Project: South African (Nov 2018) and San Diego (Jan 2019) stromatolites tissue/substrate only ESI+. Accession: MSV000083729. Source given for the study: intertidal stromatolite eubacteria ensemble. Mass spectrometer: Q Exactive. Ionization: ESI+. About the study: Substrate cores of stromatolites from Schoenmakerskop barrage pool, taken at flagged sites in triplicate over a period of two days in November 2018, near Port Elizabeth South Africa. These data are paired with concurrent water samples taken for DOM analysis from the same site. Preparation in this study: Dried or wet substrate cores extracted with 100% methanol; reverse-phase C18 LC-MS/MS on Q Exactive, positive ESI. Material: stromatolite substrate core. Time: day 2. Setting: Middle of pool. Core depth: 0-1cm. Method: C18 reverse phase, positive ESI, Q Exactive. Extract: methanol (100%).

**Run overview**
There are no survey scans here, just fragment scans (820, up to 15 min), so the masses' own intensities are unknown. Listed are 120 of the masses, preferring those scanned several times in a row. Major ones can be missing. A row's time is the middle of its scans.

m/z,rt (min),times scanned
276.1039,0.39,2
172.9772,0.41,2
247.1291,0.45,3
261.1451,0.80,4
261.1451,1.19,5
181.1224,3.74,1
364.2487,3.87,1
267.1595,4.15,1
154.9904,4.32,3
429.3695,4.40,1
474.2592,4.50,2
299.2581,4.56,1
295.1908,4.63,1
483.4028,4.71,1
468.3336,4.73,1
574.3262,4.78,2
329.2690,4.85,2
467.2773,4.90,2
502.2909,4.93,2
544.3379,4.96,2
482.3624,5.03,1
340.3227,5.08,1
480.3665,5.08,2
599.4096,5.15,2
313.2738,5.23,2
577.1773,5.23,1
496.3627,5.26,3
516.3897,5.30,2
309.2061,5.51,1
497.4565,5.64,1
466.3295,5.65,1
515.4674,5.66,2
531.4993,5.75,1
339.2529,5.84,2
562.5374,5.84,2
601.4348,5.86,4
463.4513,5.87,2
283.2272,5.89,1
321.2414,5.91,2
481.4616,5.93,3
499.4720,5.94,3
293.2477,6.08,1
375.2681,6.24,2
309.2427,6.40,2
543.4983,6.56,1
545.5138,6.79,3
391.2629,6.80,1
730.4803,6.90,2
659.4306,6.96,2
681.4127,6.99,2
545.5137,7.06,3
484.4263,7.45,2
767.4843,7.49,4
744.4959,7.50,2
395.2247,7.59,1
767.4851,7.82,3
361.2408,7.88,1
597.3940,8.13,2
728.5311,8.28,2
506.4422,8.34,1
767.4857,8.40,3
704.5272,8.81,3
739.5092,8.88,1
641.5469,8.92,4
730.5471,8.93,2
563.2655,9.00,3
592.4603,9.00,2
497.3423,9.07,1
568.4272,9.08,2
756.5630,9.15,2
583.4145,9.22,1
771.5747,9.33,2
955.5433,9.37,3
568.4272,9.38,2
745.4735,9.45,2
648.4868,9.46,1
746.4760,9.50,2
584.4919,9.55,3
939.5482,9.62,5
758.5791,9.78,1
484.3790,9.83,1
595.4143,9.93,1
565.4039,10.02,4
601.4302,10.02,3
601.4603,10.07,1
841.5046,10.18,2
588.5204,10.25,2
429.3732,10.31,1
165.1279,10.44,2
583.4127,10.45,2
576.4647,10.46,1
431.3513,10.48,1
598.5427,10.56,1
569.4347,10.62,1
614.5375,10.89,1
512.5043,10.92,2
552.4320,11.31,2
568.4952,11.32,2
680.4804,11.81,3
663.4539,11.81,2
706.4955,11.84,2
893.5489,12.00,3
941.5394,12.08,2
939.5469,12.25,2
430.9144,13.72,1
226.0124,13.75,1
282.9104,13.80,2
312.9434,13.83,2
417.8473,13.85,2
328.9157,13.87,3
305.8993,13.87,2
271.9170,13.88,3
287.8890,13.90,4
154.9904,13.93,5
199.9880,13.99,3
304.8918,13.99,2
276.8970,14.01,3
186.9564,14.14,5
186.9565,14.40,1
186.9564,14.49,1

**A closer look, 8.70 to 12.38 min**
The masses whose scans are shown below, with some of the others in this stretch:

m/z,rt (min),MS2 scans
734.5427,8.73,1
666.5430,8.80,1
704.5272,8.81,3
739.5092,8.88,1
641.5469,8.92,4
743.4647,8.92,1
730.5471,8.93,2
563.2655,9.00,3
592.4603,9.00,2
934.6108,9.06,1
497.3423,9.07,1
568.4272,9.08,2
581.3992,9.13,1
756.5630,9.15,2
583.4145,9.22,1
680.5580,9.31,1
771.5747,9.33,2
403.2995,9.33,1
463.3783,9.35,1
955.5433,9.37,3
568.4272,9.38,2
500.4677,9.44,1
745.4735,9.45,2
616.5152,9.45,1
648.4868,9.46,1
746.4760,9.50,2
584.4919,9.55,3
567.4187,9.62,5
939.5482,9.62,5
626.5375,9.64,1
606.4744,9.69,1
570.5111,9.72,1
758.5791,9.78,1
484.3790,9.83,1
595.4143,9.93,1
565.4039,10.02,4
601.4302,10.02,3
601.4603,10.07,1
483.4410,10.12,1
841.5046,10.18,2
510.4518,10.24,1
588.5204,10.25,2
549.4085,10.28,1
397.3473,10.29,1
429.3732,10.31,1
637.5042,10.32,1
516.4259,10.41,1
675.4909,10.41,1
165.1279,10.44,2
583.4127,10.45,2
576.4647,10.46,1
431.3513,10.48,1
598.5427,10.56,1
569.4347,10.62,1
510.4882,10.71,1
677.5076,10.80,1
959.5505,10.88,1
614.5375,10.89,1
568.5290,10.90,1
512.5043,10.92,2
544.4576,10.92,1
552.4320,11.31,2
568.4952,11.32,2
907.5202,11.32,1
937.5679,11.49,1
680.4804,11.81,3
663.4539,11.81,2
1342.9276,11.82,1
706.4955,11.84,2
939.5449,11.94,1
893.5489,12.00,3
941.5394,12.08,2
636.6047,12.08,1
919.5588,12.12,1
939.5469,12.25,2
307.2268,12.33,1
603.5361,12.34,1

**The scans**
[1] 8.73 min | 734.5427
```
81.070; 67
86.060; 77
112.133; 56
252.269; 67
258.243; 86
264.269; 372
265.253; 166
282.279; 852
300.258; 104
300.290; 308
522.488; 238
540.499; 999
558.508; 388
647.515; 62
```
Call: C39H76NO11+; most likely C39H75NO11 as [M+H]+. No structure assigned.
Annotated peaks: 81.070: C6H9+; 86.060: C4H8NO+; 252.269: C17H34N+; 258.243: C15H32NO2+; 264.269: C18H34N+; 265.253: C18H33O+; 282.279: C18H36NO+; 300.290: C18H38NO2+; 522.488: C33H64NO3+; 540.499: C33H66NO4+; 558.508: C33H68NO5+
Possible structures for C39H75NO11 [M+H]+ (probability): CCCCCCCCCCCCCCC(O)C(O)C(COC1OC(C(=O)O)C(O)C(O)C1O)NC(=O)C(O)CCCCCCCCCCCCC (in silico), p=19%; none of these, p=81%

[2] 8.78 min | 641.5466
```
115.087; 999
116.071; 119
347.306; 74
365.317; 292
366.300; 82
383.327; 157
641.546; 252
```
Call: C37H73N2O6+; most likely C37H72N2O6 as [M+H]+. No structure assigned.
Annotated peaks: 115.087: C5H11N2O+; 116.071: C5H10NO2+; 347.306: C22H39N2O+; 365.317: C22H41N2O2+; 366.300: C22H40NO3+; 383.327: C22H43N2O3+; 641.546: C37H73N2O6+ precursor
Possible structures for C37H72N2O6 [M+H]+ (probability): CC(C)CCCCCCCCCCCC(CC(=O)NC(CCCN)C(=O)O)OC(=O)CC(O)CCCCCCCCCC(C)C (in silico), p=12%; CC(C)CCCCCCCCCCCC(O)CC(=O)NC(CCCN)C(=O)OC(CCCCCCCCCC(C)C)CC(=O)O (in silico), p=4%; none of these, p=84%

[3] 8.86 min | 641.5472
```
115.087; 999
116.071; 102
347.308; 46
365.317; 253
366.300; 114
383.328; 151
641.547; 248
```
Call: C37H73N2O6+; most likely C37H72N2O6 as [M+H]+. No structure assigned. Class: Carboxylic acids and derivatives.
Annotated peaks: 115.087: C5H11N2O+; 116.071: C5H10NO2+; 365.317: C22H41N2O2+; 366.300: C22H40NO3+; 383.328: C22H43N2O3+; 641.547: C37H73N2O6+ precursor
Possible structures for C37H72N2O6 [M+H]+ (probability): CC(C)CCCCCCCCCCCC(CC(=O)NC(CCCN)C(=O)O)OC(=O)CC(O)CCCCCCCCCC(C)C (in silico), p=12%; CC(C)CCCCCCCCCCCC(O)CC(=O)NC(CCCN)C(=O)OC(CCCCCCCCCC(C)C)CC(=O)O (in silico), p=4%; none of these, p=84%

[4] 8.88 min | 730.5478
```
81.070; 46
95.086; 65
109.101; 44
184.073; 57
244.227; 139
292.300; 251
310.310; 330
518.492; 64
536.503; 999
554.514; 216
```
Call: C40H76NO10+; most likely C40H75NO10 as [M+H]+. No structure assigned.
Annotated peaks: 81.070: C6H9+; 95.086: C7H11+; 109.101: C8H13+; 244.227: C14H30NO2+; 292.300: C20H38N+; 310.310: C20H40NO+; 518.492: C34H64NO2+; 536.503: C34H66NO3+; 554.514: C34H68NO4+
Possible structures for C40H75NO10 [M+H]+ (probability): CCCCCCC=CCCCCCCCCCC(O)C(COC1OC(C(=O)O)C(O)C(O)C1O)NC(=O)C(O)CCCCCCCCCCCC, p=45%; none of these, p=55%

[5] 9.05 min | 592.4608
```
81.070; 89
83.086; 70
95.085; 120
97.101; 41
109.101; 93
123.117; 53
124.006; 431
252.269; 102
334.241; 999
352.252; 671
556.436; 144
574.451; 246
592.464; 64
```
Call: C32H66NO6S+; most likely C32H65NO6S as [M+H]+. No structure assigned. Class: Fatty Acyls.
Annotated peaks: 81.070: C6H9+; 83.086: C6H11+; 95.085: C7H11+; 97.101: C7H13+; 109.101: C8H13+; 123.117: C9H15+; 124.006: C2H6NO3S+; 252.269: C17H34N+; 334.241: C17H36NO3S+; 352.252: C17H38NO4S+; 574.451: C32H64NO5S+; 592.464: C32H66NO6S+ precursor
Possible structures for C32H65NO6S [M+H]+ (probability): CC(C)CCCCCCCCCCCC(O)C(CS(=O)(=O)O)NC(=O)C(O)CCCCCCCCCCC(C)C, p=19%; CCCCCCCCCCCCCCC(O)C(CS(=O)(=O)O)NC(=O)C(O)CCCCCCCCCCCCC, p=3%; none of these, p=78%

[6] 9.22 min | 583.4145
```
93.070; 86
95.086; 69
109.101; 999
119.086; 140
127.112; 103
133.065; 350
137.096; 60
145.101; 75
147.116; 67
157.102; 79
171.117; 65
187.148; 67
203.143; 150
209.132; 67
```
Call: C40H55O3+; most likely C40H54O3 as [M+H]+. No structure assigned. Class: Prenol lipids.
Annotated peaks: 93.070: C7H9+; 95.086: C7H11+; 109.101: C8H13+; 119.086: C9H11+; 127.112: C8H15O+; 133.065: C9H9O+; 137.096: C9H13O+; 145.101: C11H13+; 147.116: C11H15+; 157.102: C12H13+; 171.117: C13H15+; 187.148: C14H19+; 203.143: C14H19O+
Possible structures for C40H54O3 [M+H]+ (probability): CC(C#CC1=C(C)CC(O)CC1(C)C)=CC=CC(C)=CC=CC=C(C)C=CC=C(C)C=CC(=O)C1(C)CC(O)CC1(C)C (in silico), p=10%; CC(C=CC=C(C)C=CC1=C(C)C(=O)CCC1(C)C)=CC=CC=C(C)C=CC=C(C)C=CC1C(C)C(=O)C(O)CC1(C)C, p=6%; none of these, p=84%

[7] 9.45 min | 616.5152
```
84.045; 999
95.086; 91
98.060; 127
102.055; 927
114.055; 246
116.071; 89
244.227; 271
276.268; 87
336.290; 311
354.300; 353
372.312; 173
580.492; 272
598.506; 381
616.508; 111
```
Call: C35H70NO7+; most likely C35H69NO7 as [M+H]+. No structure assigned.
Annotated peaks: 84.045: C4H6NO+; 95.086: C7H11+; 98.060: C5H8NO+; 102.055: C4H8NO2+; 114.055: C5H8NO2+; 116.071: C5H10NO2+; 244.227: C14H30NO2+; 276.268: C19H34N+; 336.290: C21H38NO2+; 354.300: C21H40NO3+; 372.312: C21H42NO4+; 598.506: C35H68NO6+; 616.508: C35H70NO7+ precursor

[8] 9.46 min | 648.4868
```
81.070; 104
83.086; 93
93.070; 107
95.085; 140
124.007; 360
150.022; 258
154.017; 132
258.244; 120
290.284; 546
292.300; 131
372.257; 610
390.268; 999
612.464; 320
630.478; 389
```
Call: C35H70NO7S+; most likely C35H69NO7S as [M+H]+. No structure assigned.
Annotated peaks: 81.070: C6H9+; 83.086: C6H11+; 93.070: C7H9+; 95.085: C7H11+; 124.007: C2H6NO3S+; 150.022: C4H8NO3S+; 154.017: C3H8NO4S+; 258.244: C15H32NO2+; 290.284: C20H36N+; 292.300: C20H38N+; 372.257: C20H38NO3S+; 390.268: C20H40NO4S+; 612.464: C35H66NO5S+; 630.478: C35H68NO6S+

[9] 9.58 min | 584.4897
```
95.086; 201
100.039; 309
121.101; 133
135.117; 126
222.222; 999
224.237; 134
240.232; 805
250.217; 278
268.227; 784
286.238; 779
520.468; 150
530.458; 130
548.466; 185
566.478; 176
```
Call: C34H66NO6+ fits the precursor's mass; [M+H]+ of C34H65NO6. Structure not assigned.
Annotated peaks: 95.086: C7H11+; 100.039: C4H6NO2+; 121.101: C9H13+; 135.117: C10H15+; 222.222: C15H28N+; 224.237: C15H30N+; 240.232: C15H30NO+; 250.217: C16H28NO+; 268.227: C16H30NO2+; 286.238: C16H32NO3+; 530.458: C34H60NO3+; 548.466: C34H62NO4+; 566.478: C34H64NO5+

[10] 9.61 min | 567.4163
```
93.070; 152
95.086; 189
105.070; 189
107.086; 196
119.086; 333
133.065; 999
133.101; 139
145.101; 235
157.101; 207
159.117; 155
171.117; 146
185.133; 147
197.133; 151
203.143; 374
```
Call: Level 4: C38H56O2 | [M+Na]+.
Annotated peaks: 93.070: C7H9+; 95.086: C7H11+; 105.070: C8H9+; 107.086: C8H11+; 119.086: C9H11+; 133.065: C9H9O+; 133.101: C10H13+; 145.101: C11H13+; 157.101: C12H13+; 159.117: C12H15+; 171.117: C13H15+; 185.133: C14H17+; 197.133: C15H17+; 203.143: C14H19O+

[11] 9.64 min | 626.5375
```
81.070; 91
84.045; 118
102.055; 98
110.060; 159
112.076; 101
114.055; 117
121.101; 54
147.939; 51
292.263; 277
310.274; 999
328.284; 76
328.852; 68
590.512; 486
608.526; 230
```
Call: Mass differences fit H2O to 608.526. Low-mass fragments fit 114.055 C5H8NO2+, 112.076 C6H10NO+, 110.060 C6H8NO+, 102.055 C4H8NO2+, 84.045 C4H6NO+, 81.070 C6H9+.

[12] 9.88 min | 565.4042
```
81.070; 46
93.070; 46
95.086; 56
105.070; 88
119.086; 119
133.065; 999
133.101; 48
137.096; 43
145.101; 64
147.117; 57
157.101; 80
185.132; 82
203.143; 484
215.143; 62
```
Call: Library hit: Canthaxanthin (Euglenanone); C40H52O2; [M+H]+; CC(C=CC=C(C)C=CC1=C(C)C(=O)CCC1(C)C)=CC=CC=C(C)C=CC=C(C)C=CC1=C(C)C(=O)CCC1(C)C. Belongs to Lipids and lipid-like molecules > Prenol lipids.
Annotated peaks: 81.070: C6H9+; 93.070: C7H9+; 95.086: C7H11+; 105.070: C8H9+; 119.086: C9H11+; 133.065: C9H9O+; 133.101: C10H13+; 137.096: C9H13O+; 145.101: C11H13+; 147.117: C11H15+; 157.101: C12H13+; 185.132: C14H17+; 203.143: C14H19O+; 215.143: C15H19O+

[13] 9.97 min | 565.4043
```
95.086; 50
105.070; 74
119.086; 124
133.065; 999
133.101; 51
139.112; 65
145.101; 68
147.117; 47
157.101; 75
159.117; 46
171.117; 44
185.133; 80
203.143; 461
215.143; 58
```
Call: Putatively Canthaxanthin (Euglenanone) (C40H52O2, [M+H]+): CC(C=CC=C(C)C=CC1=C(C)C(=O)CCC1(C)C)=CC=CC=C(C)C=CC=C(C)C=CC1=C(C)C(=O)CCC1(C)C. Class: Lipids and lipid-like molecules / Prenol lipids.
Annotated peaks: 95.086: C7H11+; 105.070: C8H9+; 119.086: C9H11+; 133.065: C9H9O+; 133.101: C10H13+; 139.112: C9H15O+; 145.101: C11H13+; 147.117: C11H15+; 157.101: C12H13+; 159.117: C12H15+; 171.117: C13H15+; 185.133: C14H17+; 203.143: C14H19O+; 215.143: C15H19O+

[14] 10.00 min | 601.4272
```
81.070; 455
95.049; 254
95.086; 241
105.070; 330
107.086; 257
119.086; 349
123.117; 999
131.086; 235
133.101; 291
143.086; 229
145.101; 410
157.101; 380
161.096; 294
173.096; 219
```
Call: Ion formula C40H57O4+; adduct and structure open.
Annotated peaks: 81.070: C6H9+; 95.049: C6H7O+; 95.086: C7H11+; 105.070: C8H9+; 107.086: C8H11+; 119.086: C9H11+; 123.117: C9H15+; 131.086: C10H11+; 133.101: C10H13+; 143.086: C11H11+; 145.101: C11H13+; 157.101: C12H13+; 161.096: C11H13O+; 173.096: C12H13O+

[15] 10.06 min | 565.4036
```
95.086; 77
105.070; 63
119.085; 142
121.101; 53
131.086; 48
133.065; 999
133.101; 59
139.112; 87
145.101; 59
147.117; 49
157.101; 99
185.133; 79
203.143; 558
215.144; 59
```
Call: Level 2: Canthaxanthin (Euglenanone) | C40H52O2 | [M+H]+ | CC(C=CC=C(C)C=CC1=C(C)C(=O)CCC1(C)C)=CC=CC=C(C)C=CC=C(C)C=CC1=C(C)C(=O)CCC1(C)C.
Annotated peaks: 95.086: C7H11+; 105.070: C8H9+; 119.085: C9H11+; 121.101: C9H13+; 131.086: C10H11+; 133.065: C9H9O+; 133.101: C10H13+; 139.112: C9H15O+; 145.101: C11H13+; 147.117: C11H15+; 157.101: C12H13+; 185.133: C14H17+; 203.143: C14H19O+; 215.144: C15H19O+

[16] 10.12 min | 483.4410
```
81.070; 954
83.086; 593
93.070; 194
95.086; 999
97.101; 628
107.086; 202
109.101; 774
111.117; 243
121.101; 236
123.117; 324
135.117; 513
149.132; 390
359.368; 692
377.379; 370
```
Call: C30H59O4+; most likely C30H58O4 as [M+H]+. No structure assigned. Class: Glycerolipids.
Annotated peaks: 81.070: C6H9+; 83.086: C6H11+; 93.070: C7H9+; 95.086: C7H11+; 97.101: C7H13+; 107.086: C8H11+; 109.101: C8H13+; 111.117: C8H15+; 121.101: C9H13+; 123.117: C9H15+; 135.117: C10H15+; 149.132: C11H17+; 377.379: C26H49O+

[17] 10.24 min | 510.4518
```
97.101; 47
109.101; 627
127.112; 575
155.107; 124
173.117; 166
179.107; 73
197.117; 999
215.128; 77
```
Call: The ion is best explained as C31H60NO4+.
Annotated peaks: 97.101: C7H13+; 109.101: C8H13+; 127.112: C8H15O+; 155.107: C9H15O2+; 173.117: C9H17O3+; 179.107: C11H15O2+; 197.117: C11H17O3+; 215.128: C11H19O4+

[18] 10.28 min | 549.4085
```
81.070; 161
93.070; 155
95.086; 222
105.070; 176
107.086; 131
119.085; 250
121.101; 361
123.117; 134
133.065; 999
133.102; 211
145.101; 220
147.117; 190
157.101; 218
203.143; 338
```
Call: C40H53O+; most likely C40H52O as [M+H]+. No structure assigned.
Annotated peaks: 81.070: C6H9+; 93.070: C7H9+; 95.086: C7H11+; 105.070: C8H9+; 107.086: C8H11+; 119.085: C9H11+; 121.101: C9H13+; 123.117: C9H15+; 133.065: C9H9O+; 133.102: C10H13+; 145.101: C11H13+; 147.117: C11H15+; 157.101: C12H13+; 203.143: C14H19O+

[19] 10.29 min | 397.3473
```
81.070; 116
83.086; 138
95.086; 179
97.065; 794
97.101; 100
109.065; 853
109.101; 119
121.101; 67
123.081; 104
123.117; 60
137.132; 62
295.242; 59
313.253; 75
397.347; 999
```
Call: C28H45O+; most likely C28H44O as [M+H]+. No structure assigned. Class: Steroids and steroid derivatives.
Annotated peaks: 81.070: C6H9+; 83.086: C6H11+; 95.086: C7H11+; 97.065: C6H9O+; 97.101: C7H13+; 109.065: C7H9O+; 109.101: C8H13+; 121.101: C9H13+; 123.081: C8H11O+; 123.117: C9H15+; 137.132: C10H17+; 295.242: C22H31+; 313.253: C22H33O+; 397.347: C28H45O+ precursor

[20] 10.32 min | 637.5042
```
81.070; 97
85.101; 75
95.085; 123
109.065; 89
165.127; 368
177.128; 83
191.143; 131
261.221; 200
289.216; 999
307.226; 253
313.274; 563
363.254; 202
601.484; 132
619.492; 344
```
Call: Ion formula probably C38H69O7+.
Annotated peaks: 81.070: C6H9+; 85.101: C6H13+; 95.085: C7H11+; 109.065: C7H9O+; 165.127: C11H17O+; 177.128: C12H17O+; 191.143: C13H19O+; 261.221: C18H29O+; 289.216: C19H29O2+; 307.226: C19H31O3+; 313.274: C19H37O3+; 363.254: C22H35O4+; 601.484: C38H65O5+; 619.492: C38H67O6+

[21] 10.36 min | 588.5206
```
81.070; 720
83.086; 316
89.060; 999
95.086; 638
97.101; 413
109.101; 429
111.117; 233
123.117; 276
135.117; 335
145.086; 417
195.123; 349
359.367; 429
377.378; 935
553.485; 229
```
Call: C34H70NO6+; most likely C34H66O6 as [M+NH4]+. No structure assigned. Class: Glycerolipids.
Annotated peaks: 81.070: C6H9+; 83.086: C6H11+; 95.086: C7H11+; 97.101: C7H13+; 109.101: C8H13+; 111.117: C8H15+; 123.117: C9H15+; 135.117: C10H15+; 145.086: C7H13O3+; 195.123: C8H19O5+; 553.485: C34H65O5+

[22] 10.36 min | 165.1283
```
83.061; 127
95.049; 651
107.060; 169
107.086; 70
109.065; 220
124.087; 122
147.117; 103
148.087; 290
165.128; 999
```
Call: Ion formula C11H17O+; adduct and structure open.
Annotated peaks: 95.049: C6H7O+; 107.086: C8H11+; 109.065: C7H9O+; 147.117: C11H15+; 165.128: C11H17O+ precursor

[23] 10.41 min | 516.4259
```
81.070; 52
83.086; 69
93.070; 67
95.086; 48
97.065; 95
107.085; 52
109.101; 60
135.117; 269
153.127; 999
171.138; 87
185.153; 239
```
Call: C29H58NO6+; most likely C29H54O6 as [M+NH4]+. No structure assigned. Class: Fatty Acyls.
Annotated peaks: 81.070: C6H9+; 83.086: C6H11+; 93.070: C7H9+; 95.086: C7H11+; 97.065: C6H9O+; 107.085: C8H11+; 109.101: C8H13+; 135.117: C10H15+; 153.127: C10H17O+; 171.138: C10H19O2+; 185.153: C11H21O2+

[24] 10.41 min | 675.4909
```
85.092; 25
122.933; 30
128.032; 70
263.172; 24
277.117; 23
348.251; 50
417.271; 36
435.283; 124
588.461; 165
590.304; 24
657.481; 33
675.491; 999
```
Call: C37H68N2NaO7+; most likely C37H68N2O7 as [M+Na]+. No structure assigned. Class: Carboxylic acids and derivatives.
Annotated peaks: 128.032: C3H7NNaO3+; 277.117: C12H18N2NaO4+; 348.251: C19H35NNaO3+; 417.271: C22H38N2NaO4+; 435.283: C22H40N2NaO5+; 657.481: C37H66N2NaO6+; 675.491: C37H68N2NaO7+ precursor
Possible structures for C37H68N2O7 [M+Na]+ (probability): CC(C)CCCCCCCC=CCCC(=O)OC(CCCCCCCCCCCC(C)C)CC(=O)NCC(=O)NC(CO)C(=O)O, p=48%; CCCCCC=CCCCCCCCC(=O)OC(CCCCCCCC)CCCCCCCC(=O)NCC(=O)NC(CO)C(=O)O, p=12%; none of these, p=40%

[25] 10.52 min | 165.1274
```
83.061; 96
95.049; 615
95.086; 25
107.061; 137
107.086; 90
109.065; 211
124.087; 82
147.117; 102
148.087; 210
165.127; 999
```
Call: Ion formula C11H17O+; adduct and structure open.
Annotated peaks: 95.049: C6H7O+; 95.086: C7H11+; 107.086: C8H11+; 109.065: C7H9O+; 147.117: C11H15+; 165.127: C11H17O+ precursor

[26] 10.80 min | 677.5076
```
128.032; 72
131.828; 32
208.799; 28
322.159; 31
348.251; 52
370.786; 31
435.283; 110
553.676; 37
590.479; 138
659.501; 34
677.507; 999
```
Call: C37H70N2NaO7+; most likely C37H70N2O7 as [M+Na]+. No structure assigned.
Annotated peaks: 128.032: C3H7NNaO3+; 348.251: C19H35NNaO3+; 435.283: C22H40N2NaO5+; 590.479: C36H64NO5+; 677.507: C37H70N2NaO7+ precursor
Possible structures for C37H70N2O7 [M+Na]+ (probability): CC(C)CCCCCCCCCCCC(=O)OC(CCCCCCCCCCCC(C)C)CC(=O)NCC(=O)NC(CO)C(=O)O, p=50%; NAGlySer 15:0/17:0, CCCCCCCCCCCCCCC(=O)OC(CCCCCCCC)CCCCCCCC(=O)NCC(=O)NC(CO)C(=O)O, p=11%; CCCC(C)CCCCCCCCCC(CC(=O)NCC(=O)NC(CO)C(=O)O)OC(=O)CCCCCCCCCCCC(C)C, p=4%; none of these, p=35%

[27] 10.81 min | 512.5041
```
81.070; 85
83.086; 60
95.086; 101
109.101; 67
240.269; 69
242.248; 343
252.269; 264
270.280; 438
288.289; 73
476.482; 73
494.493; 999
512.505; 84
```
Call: C32H66NO3+; most likely C32H65NO3 as [M+H]+. No structure assigned. Class: Sphingolipids.
Annotated peaks: 81.070: C6H9+; 83.086: C6H11+; 95.086: C7H11+; 109.101: C8H13+; 240.269: C16H34N+; 242.248: C15H32NO+; 252.269: C17H34N+; 270.280: C17H36NO+; 288.289: C17H38NO2+; 476.482: C32H62NO+; 494.493: C32H64NO2+; 512.505: C32H66NO3+ precursor

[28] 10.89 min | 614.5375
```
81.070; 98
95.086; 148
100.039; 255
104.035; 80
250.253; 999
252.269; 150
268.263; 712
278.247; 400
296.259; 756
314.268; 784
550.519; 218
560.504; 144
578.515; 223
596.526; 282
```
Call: Ion formula C36H72NO6+; adduct and structure open.
Annotated peaks: 81.070: C6H9+; 95.086: C7H11+; 100.039: C4H6NO2+; 104.035: C3H6NO3+; 250.253: C17H32N+; 252.269: C17H34N+; 268.263: C17H34NO+; 278.247: C18H32NO+; 296.259: C18H34NO2+; 314.268: C18H36NO3+; 550.519: C35H68NO3+; 560.504: C36H66NO3+; 578.515: C36H68NO4+; 596.526: C36H70NO5+

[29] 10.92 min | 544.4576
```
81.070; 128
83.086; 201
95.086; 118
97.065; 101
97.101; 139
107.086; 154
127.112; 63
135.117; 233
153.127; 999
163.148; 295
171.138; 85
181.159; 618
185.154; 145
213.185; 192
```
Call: C31H62NO6+; most likely C31H58O6 as [M+NH4]+. No structure assigned. Class: Fatty Acyls.
Annotated peaks: 81.070: C6H9+; 83.086: C6H11+; 95.086: C7H11+; 97.065: C6H9O+; 97.101: C7H13+; 107.086: C8H11+; 127.112: C8H15O+; 135.117: C10H15+; 153.127: C10H17O+; 163.148: C12H19+; 171.138: C10H19O2+; 181.159: C12H21O+; 185.154: C11H21O2+; 213.185: C13H25O2+

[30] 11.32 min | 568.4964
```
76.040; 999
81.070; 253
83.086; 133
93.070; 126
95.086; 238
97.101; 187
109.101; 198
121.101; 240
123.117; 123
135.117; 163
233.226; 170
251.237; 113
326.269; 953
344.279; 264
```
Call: C34H66NO5+; most likely C34H65NO5 as [M+H]+. No structure assigned. Class: Carboxylic acids and derivatives.
Annotated peaks: 76.040: C2H6NO2+; 81.070: C6H9+; 83.086: C6H11+; 93.070: C7H9+; 95.086: C7H11+; 97.101: C7H13+; 109.101: C8H13+; 121.101: C9H13+; 123.117: C9H15+; 135.117: C10H15+; 233.226: C17H29+; 251.237: C17H31O+; 326.269: C19H36NO3+; 344.279: C19H38NO4+
Possible structures for C34H65NO5 [M+H]+ (probability): CC(C)CCCCCCCCCCCC(=O)OC(CCCCCCCCCCCC(C)C)CC(=O)NCC(=O)O, p=48%; none of these, p=52%

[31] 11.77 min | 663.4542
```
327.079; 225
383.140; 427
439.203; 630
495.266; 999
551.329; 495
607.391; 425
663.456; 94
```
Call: C42H63O4P, seen as [M+H]+. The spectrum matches Tris(2,4-di-tert-butylphenyl)phosphate, CC(C)(C)c1ccc(OP(=O)(Oc2ccc(C(C)(C)C)cc2C(C)(C)C)Oc2ccc(C(C)(C)C)cc2C(C)(C)C)c(C(C)(C)C)c1 (MSI level 2). Class: Organic phosphoric acids and derivatives.
Annotated peaks: 383.140: C22H24O4P+; 439.203: C26H32O4P+; 495.266: C30H40O4P+; 551.329: C34H48O4P+; 607.391: C38H56O4P+; 663.456: C42H64O4P+ precursor

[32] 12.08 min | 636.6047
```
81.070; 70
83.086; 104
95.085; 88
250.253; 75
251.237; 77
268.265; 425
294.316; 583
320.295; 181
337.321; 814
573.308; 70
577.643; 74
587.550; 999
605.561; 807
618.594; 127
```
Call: Ion C39H78N3O3+; neutral C39H77N3O3, RDBE 3; structure open.
Annotated peaks: 81.070: C6H9+; 83.086: C6H11+; 95.085: C7H11+; 250.253: C17H32N+; 251.237: C17H31O+; 268.265: C17H34NO+; 294.316: C20H40N+; 320.295: C21H38NO+; 337.321: C21H41N2O+; 587.550: C38H71N2O2+; 605.561: C38H73N2O3+; 618.594: C39H76N3O2+

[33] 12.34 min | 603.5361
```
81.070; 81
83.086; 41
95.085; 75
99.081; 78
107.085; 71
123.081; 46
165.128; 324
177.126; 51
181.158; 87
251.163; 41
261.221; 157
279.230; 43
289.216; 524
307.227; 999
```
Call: Ion formula probably C39H71O4+. This spectrum alone may not be enough to confirm it.
Annotated peaks: 81.070: C6H9+; 83.086: C6H11+; 95.085: C7H11+; 99.081: C6H11O+; 107.085: C8H11+; 123.081: C8H11O+; 165.128: C11H17O+; 181.158: C12H21O+; 251.163: C15H23O3+; 261.221: C18H29O+; 289.216: C19H29O2+; 307.227: C19H31O3+

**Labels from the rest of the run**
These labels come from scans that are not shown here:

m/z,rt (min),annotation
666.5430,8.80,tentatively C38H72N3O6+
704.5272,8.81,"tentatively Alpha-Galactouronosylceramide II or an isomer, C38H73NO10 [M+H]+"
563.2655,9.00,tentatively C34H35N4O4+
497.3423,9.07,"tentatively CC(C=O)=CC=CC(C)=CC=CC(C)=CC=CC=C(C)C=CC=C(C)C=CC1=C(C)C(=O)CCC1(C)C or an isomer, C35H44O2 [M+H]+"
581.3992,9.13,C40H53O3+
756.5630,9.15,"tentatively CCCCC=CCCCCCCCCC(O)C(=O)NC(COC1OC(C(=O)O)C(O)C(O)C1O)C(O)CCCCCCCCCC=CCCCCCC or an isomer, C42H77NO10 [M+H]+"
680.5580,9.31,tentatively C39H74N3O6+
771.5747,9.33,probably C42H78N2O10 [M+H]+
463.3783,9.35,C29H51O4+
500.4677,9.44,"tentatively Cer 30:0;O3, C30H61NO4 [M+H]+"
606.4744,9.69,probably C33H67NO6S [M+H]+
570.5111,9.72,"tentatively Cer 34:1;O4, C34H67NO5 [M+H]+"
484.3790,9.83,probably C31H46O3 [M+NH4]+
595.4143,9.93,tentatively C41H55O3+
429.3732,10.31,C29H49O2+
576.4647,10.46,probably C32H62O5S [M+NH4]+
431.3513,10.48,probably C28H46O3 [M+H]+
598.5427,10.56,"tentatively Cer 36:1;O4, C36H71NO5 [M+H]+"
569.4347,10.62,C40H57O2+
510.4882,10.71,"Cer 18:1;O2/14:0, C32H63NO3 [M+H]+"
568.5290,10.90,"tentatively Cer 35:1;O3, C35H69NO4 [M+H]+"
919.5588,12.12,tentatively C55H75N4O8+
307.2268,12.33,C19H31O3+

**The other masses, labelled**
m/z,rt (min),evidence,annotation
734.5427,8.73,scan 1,probably C39H75NO11 [M+H]+
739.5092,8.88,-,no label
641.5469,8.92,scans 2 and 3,probably C37H72N2O6 [M+H]+
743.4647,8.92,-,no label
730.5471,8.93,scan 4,probably C40H75NO10 [M+H]+
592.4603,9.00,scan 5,probably C32H65NO6S [M+H]+
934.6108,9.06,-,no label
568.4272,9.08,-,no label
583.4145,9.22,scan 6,probably C40H54O3 [M+H]+
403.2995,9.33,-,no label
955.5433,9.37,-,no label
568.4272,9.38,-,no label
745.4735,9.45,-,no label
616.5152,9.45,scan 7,probably C35H69NO7 [M+H]+
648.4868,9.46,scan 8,probably C35H69NO7S [M+H]+
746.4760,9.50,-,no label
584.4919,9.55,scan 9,probably C34H65NO6 [M+H]+
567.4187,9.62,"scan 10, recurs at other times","probably C38H56O2 [M+Na]+ (perhaps background, or a peak's tail)"
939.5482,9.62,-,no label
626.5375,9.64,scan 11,no label
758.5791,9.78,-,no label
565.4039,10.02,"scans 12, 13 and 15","putatively Canthaxanthin (Euglenanone), C40H52O2 [M+H]+"
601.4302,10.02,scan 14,C40H57O4+
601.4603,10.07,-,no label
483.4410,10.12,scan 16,probably C30H58O4 [M+H]+
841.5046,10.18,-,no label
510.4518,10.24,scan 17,C31H60NO4+
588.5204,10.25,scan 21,probably C34H66O6 [M+NH4]+
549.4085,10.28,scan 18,probably C40H52O [M+H]+
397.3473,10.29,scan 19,probably C28H44O [M+H]+
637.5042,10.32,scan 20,tentatively C38H69O7+
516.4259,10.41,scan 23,probably C29H54O6 [M+NH4]+
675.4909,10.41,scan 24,probably C37H68N2O7 [M+Na]+
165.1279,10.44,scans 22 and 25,C11H17O+
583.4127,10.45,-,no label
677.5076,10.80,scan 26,probably C37H70N2O7 [M+Na]+
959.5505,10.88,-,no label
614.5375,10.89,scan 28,C36H72NO6+
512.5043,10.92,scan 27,probably C32H65NO3 [M+H]+
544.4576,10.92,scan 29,probably C31H58O6 [M+NH4]+
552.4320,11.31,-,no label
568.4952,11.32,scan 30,probably C34H65NO5 [M+H]+
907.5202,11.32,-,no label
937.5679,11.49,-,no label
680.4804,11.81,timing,"probably [M+NH4]+ of the molecule that gives 663.4539 (putatively Tris(2,4-di-tert-butylphenyl)phosphate), usually a lab contaminant"
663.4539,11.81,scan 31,"putatively Tris(2,4-di-tert-butylphenyl)phosphate, C42H63O4P [M+H]+, usually a lab contaminant"
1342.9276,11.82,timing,"probably [2M+NH4]+ of the molecule that gives 663.4539 (putatively Tris(2,4-di-tert-butylphenyl)phosphate), usually a lab contaminant"
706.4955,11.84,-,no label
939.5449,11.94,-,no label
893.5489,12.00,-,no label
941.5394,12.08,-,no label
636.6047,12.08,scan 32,C39H78N3O3+
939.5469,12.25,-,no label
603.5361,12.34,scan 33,tentatively C39H71O4+

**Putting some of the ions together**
- At 11.81 min, 3 masses probably come from one molecule, putatively Tris(2,4-di-tert-butylphenyl)phosphate (C42H63O4P), usually a lab contaminant: 663.4539 [M+H]+, 680.4804 [M+NH4]+ and 1342.9276 [2M+NH4]+.